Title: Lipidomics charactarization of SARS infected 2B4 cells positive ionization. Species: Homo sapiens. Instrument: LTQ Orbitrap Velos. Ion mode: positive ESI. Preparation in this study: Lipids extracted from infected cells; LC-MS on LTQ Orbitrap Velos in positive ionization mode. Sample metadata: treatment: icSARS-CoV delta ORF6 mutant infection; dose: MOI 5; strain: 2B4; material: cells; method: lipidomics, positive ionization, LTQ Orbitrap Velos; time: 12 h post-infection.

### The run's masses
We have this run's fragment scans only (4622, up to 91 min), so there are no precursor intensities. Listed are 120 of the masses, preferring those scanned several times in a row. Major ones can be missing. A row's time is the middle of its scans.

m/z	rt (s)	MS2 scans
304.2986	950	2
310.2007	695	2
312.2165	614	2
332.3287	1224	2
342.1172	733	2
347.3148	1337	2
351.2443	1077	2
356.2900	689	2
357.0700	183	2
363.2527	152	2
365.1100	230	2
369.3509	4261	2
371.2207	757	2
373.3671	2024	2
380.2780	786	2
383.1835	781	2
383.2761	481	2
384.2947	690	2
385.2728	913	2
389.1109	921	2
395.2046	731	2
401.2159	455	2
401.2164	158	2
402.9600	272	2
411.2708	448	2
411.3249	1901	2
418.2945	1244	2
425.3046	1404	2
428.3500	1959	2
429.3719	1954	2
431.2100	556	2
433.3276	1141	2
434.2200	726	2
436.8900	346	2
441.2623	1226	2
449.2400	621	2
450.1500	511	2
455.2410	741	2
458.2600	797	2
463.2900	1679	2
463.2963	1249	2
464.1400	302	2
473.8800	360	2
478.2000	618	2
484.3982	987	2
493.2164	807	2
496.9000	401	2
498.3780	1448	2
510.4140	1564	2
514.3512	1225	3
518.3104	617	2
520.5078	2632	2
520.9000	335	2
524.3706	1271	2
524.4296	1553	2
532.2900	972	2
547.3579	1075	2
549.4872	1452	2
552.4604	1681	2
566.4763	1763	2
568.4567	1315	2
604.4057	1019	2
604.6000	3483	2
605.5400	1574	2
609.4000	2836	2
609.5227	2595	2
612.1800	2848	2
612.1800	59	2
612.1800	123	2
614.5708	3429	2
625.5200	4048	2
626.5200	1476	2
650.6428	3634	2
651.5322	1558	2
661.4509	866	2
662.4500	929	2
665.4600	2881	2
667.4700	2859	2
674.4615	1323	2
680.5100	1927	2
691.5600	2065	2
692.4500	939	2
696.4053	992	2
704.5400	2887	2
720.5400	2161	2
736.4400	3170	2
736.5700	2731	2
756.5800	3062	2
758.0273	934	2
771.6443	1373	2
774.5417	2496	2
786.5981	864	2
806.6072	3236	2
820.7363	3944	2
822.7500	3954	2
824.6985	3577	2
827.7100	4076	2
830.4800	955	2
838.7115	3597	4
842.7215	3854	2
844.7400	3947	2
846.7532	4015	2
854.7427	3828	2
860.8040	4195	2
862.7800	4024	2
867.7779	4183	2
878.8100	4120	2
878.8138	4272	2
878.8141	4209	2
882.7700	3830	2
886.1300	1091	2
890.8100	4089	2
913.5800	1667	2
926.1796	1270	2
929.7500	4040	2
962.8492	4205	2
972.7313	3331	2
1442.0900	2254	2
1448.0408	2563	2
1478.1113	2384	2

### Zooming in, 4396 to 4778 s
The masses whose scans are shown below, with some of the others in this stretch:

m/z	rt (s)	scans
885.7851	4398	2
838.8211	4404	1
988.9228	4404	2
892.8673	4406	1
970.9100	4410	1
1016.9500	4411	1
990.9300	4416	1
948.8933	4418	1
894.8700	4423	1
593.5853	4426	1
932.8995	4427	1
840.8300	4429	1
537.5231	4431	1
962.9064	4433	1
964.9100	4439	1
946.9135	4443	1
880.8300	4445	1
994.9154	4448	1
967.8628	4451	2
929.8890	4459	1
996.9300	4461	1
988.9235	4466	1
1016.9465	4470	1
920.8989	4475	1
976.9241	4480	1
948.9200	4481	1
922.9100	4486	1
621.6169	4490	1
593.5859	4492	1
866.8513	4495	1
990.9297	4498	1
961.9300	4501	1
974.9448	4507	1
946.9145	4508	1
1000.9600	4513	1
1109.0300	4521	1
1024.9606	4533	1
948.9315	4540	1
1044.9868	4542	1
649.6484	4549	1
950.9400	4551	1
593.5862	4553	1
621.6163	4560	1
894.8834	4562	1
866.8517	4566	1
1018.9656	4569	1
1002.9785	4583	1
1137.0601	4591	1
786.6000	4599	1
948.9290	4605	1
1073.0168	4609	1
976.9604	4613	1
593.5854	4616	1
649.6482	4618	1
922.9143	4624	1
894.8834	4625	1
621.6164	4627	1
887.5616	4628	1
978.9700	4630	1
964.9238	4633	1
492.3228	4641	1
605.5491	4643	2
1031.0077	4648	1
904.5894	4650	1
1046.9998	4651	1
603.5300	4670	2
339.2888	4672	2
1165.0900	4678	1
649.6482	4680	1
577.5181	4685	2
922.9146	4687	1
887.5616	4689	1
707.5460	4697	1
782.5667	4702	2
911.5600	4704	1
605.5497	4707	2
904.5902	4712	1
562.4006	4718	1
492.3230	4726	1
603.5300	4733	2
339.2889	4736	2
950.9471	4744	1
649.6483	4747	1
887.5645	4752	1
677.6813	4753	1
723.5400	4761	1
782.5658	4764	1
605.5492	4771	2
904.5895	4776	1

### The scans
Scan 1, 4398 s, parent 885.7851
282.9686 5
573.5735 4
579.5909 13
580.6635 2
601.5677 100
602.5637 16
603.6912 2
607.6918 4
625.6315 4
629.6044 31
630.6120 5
The ion is C55H106NaO6+. A better scan would help confirm this.

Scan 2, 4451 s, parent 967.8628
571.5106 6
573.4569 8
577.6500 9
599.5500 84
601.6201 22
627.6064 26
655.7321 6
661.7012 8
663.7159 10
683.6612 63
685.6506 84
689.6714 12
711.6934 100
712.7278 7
The ion is C61H116NaO6+. A better scan would help confirm this.

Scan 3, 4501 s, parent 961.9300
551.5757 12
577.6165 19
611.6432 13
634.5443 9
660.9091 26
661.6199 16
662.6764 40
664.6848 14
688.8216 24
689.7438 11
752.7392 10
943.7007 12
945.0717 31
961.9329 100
Ion formula probably C62H122NO5+. The selected precursor is its M+1 isotope peak.

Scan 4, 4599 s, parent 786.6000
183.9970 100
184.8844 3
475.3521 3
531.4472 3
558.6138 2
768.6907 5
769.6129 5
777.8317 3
Ion formula probably C44H85NO8P+. Much of the strong signal is not assigned to this ion.

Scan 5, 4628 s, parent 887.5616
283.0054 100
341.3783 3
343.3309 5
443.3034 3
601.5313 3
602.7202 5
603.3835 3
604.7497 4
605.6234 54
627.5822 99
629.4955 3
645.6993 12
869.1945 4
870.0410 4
Likely formula C45H85O13P ([M+Na]+, ion C45H85NaO13P+). Confidence 0.88. Likely class: Glycerophospholipids. A better scan would help confirm this.
Peaks:
- 605.6234 C41H81O2+

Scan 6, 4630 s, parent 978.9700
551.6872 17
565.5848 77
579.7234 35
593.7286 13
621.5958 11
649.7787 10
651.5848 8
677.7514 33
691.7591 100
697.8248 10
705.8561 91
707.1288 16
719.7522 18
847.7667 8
Ion formula probably C63H126NO5+. The selected precursor is its M+2 isotope peak.

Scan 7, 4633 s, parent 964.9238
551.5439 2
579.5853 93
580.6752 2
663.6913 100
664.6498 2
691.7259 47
The ion is C61H122NO6+. A better scan would help confirm this.

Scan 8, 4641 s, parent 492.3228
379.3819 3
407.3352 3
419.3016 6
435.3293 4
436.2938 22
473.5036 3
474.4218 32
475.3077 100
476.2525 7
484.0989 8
Ion formula probably C28H47NO4P+. This ion alone may not settle the call. Much of the strong signal is not assigned to this ion.

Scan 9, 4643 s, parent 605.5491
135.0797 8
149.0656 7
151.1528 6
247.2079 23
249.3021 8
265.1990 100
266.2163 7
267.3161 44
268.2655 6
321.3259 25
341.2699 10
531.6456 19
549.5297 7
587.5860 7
The ion is C39H73O4+. A better scan would help confirm this. Much of the strong signal is not assigned to this ion.

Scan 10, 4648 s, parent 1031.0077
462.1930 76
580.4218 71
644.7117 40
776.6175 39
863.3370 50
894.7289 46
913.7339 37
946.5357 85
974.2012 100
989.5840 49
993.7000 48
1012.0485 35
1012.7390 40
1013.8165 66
Ion formula probably C67H132NO5+. A better scan would help confirm this. Much of the strong signal is not assigned to this ion.

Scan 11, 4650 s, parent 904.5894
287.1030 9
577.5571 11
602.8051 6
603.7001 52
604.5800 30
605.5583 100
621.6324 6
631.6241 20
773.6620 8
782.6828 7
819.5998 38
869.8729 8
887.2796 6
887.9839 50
Ion formula probably C47H87NO13P+. A better scan would help confirm this.

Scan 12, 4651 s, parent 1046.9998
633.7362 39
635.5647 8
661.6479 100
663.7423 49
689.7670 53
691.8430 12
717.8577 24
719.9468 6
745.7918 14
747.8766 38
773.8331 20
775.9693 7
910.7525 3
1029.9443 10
Ion formula probably C67H132NO6+. A better scan would help confirm this.

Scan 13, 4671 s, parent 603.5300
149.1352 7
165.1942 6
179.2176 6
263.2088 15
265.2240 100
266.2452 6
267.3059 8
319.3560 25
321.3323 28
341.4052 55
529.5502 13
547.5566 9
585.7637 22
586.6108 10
The ion is C39H71O4+. A better scan would help confirm this. Much of the strong signal is not assigned to this ion.

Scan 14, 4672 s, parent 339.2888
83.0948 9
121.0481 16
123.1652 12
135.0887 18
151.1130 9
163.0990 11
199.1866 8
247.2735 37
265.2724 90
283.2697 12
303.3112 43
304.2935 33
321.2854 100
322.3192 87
The ion is C21H39O3+. A better scan would help confirm this. Much of the strong signal is not assigned to this ion.

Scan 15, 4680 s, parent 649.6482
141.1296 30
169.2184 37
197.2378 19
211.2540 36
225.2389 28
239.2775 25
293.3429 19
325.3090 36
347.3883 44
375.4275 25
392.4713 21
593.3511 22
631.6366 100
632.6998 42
Ion formula probably C43H85O3+.

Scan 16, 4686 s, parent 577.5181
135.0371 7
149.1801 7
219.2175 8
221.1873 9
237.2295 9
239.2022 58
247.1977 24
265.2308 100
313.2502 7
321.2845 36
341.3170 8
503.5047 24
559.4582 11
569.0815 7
The ion is C37H69O4+. A better scan would help confirm this.

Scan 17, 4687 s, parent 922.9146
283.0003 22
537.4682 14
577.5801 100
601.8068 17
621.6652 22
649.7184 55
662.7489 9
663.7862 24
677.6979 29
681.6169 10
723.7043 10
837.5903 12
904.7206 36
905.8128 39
Ion formula probably C59H120NO5+.

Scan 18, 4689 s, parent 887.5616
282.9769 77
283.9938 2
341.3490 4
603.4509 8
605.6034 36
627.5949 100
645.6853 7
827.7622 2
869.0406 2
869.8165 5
Ion formula probably C47H84O13P+. A better scan would help confirm this.

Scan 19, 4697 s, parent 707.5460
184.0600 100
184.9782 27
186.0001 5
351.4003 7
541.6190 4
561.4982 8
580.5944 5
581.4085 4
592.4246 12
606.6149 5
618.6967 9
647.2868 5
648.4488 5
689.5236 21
Ranked ion formulas (unconfirmed): C41H76N2O5P+, score 0.11.

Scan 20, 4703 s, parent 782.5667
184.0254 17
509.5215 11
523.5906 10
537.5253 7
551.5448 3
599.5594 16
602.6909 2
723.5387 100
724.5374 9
Ion formula probably C44H81NO8P+.

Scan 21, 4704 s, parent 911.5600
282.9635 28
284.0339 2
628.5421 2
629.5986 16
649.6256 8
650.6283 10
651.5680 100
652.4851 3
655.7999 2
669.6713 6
Probably PI 38:3, C47H85O13P, as [M+Na]+. A better scan would help confirm this. Confidence 0.90.

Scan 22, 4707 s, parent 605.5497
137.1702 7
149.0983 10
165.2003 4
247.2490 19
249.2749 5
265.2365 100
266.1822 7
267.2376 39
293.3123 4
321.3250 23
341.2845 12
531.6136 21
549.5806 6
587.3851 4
Ion formula probably C39H73O4+. Much of the strong signal is not assigned to this ion.

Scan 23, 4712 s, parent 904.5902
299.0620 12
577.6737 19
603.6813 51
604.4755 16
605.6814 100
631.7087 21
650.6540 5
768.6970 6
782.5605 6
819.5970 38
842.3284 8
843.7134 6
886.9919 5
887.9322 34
Ion formula probably C47H87NO13P+.

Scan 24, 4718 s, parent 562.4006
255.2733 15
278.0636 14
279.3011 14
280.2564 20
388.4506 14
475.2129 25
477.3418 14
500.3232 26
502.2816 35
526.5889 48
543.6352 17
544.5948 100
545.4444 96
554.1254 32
Unassigned.

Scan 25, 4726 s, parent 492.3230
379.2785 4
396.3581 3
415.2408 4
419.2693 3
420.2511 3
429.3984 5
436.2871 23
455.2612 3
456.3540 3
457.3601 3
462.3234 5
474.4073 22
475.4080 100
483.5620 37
Ion formula probably C28H47NO4P+. This ion alone may not settle the call. Much of the strong signal is not assigned to this ion.

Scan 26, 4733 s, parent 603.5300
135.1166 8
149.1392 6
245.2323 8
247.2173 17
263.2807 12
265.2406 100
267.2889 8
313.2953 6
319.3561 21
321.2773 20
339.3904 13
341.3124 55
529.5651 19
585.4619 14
The ion is C39H71O4+. A better scan would help confirm this. Much of the strong signal is not assigned to this ion.

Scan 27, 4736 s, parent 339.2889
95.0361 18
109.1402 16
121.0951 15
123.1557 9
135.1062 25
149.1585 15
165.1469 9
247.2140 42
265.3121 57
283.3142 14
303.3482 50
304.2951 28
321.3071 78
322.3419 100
Ion formula probably C21H39O3+. A better scan would help confirm this. Much of the strong signal is not assigned to this ion.

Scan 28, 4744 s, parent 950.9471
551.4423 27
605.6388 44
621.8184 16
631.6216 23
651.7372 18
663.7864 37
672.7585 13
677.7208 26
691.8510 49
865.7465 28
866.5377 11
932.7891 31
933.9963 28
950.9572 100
Ion formula probably C61H124NO5+. A better scan would help confirm this.

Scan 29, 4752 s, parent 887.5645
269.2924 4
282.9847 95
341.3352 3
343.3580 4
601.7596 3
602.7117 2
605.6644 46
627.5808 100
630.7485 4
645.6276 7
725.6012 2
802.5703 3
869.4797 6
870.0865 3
Ion formula probably C45H85NaO13P+. A better scan would help confirm this. Confidence 0.55.
Peaks:
- 343.3580 C22H47O2+

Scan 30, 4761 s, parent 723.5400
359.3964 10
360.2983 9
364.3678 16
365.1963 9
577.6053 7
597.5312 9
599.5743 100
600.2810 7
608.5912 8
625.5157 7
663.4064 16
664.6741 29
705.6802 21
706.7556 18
Ranked ion formulas (unconfirmed): C39H77N2NaO6P+, score 0.11.

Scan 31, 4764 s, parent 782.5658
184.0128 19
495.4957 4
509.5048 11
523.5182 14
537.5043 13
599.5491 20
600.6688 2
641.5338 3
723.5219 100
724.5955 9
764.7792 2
Ion formula probably C44H81NO8P+. A better scan would help confirm this. Confidence 0.73.
Peaks:
- 723.5219 C41H74NO7P+•
- 599.5491 C37H76O3P+
- 537.5043 C38H65O+

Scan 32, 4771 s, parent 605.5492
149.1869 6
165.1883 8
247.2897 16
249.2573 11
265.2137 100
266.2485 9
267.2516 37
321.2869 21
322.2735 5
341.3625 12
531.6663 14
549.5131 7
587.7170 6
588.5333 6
The ion is C39H73O4+. A better scan would help confirm this.

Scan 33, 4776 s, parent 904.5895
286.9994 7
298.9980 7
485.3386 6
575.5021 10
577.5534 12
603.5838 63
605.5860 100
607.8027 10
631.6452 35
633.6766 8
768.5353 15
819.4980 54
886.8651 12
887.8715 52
A weak lead: PI 38:4, C47H83O13P, [M+NH4]+. Confidence 0.58.
Peaks:
- 819.4980 C42H76O13P+
- 605.5860 C40H77O3+
- 577.5534 C38H73O3+
- 575.5021 C37H67O4+

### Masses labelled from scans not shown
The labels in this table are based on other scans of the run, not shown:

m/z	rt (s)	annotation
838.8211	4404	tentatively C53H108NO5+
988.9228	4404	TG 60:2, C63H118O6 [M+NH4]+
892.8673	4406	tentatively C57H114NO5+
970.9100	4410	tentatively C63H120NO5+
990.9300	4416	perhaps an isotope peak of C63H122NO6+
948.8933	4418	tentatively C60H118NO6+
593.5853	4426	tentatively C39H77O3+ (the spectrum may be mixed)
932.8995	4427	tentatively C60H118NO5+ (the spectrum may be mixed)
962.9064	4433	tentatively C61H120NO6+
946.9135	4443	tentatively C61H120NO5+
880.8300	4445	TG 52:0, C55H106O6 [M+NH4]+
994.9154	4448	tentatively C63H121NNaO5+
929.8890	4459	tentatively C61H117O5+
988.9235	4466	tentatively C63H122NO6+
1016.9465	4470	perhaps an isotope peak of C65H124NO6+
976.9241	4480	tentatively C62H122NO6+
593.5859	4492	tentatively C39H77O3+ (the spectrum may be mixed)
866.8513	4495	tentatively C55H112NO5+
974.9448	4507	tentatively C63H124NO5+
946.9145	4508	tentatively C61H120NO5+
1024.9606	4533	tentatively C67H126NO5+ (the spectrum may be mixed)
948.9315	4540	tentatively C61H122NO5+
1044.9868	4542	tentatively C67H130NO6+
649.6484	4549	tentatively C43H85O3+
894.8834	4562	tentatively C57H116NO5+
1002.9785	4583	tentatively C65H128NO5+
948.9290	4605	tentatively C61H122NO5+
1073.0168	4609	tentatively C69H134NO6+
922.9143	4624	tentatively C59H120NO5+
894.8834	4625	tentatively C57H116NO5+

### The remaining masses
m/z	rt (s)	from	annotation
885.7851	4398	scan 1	probably C55H106NaO6+
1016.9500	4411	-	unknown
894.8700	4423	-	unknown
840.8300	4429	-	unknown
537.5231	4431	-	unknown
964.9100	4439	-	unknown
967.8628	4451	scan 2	probably C61H116NaO6+
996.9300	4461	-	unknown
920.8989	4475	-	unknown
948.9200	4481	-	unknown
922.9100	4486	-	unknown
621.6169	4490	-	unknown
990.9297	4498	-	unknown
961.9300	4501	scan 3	perhaps an isotope peak of C62H122NO5+
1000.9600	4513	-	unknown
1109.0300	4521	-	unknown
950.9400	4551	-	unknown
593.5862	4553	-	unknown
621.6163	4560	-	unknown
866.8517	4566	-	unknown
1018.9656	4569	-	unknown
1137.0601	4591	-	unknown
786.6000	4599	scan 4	tentatively C44H85NO8P+ (the spectrum may be mixed)
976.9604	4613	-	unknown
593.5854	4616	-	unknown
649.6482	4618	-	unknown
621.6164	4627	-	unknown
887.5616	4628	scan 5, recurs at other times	probably C45H85O13P [M+Na]+ (perhaps background, or a peak's tail)
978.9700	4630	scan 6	perhaps an isotope peak of C63H126NO5+
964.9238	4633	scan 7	probably C61H122NO6+
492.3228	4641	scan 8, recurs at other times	tentatively C28H47NO4P+ (the spectrum may be mixed) (perhaps background, or a peak's tail)
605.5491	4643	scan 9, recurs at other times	probably C39H73O4+ (the spectrum may be mixed) (perhaps background, or a peak's tail)
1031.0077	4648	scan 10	tentatively C67H132NO5+ (the spectrum may be mixed)
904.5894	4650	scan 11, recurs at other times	tentatively C47H87NO13P+ (perhaps background, or a peak's tail)
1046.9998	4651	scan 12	tentatively C67H132NO6+
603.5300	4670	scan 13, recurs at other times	probably C39H71O4+ (the spectrum may be mixed) (perhaps background, or a peak's tail)
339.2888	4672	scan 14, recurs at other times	probably C21H39O3+ (the spectrum may be mixed) (perhaps background, or a peak's tail)
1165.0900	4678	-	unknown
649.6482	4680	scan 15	tentatively C43H85O3+
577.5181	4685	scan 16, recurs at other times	probably C37H69O4+ (perhaps background, or a peak's tail)
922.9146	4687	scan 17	tentatively C59H120NO5+
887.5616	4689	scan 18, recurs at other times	tentatively C47H84O13P+ (perhaps background, or a peak's tail)
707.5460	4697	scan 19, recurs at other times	unknown (perhaps background, or a peak's tail)
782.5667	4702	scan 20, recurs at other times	tentatively C44H81NO8P+ (perhaps background, or a peak's tail)
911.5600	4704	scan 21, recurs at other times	likely PI 38:3, C47H85O13P [M+Na]+ (perhaps background, or a peak's tail)
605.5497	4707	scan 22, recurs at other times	tentatively C39H73O4+ (the spectrum may be mixed) (perhaps background, or a peak's tail)
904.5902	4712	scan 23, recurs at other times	tentatively C47H87NO13P+ (perhaps background, or a peak's tail)
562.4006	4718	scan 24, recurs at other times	unknown (perhaps background, or a peak's tail)
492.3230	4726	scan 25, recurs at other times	tentatively C28H47NO4P+ (the spectrum may be mixed) (perhaps background, or a peak's tail)
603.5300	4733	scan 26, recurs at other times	probably C39H71O4+ (the spectrum may be mixed) (perhaps background, or a peak's tail)
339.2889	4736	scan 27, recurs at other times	tentatively C21H39O3+ (the spectrum may be mixed) (perhaps background, or a peak's tail)
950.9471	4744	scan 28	tentatively C61H124NO5+
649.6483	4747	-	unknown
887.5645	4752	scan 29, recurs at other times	tentatively C45H85NaO13P+ (perhaps background, or a peak's tail)
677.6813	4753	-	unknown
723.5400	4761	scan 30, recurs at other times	unknown (perhaps background, or a peak's tail)
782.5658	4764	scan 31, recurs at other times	tentatively C44H81NO8P+ (perhaps background, or a peak's tail)
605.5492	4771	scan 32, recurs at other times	probably C39H73O4+ (perhaps background, or a peak's tail)
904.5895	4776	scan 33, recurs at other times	tentatively PI 38:4, C47H83O13P [M+NH4]+ (perhaps background, or a peak's tail)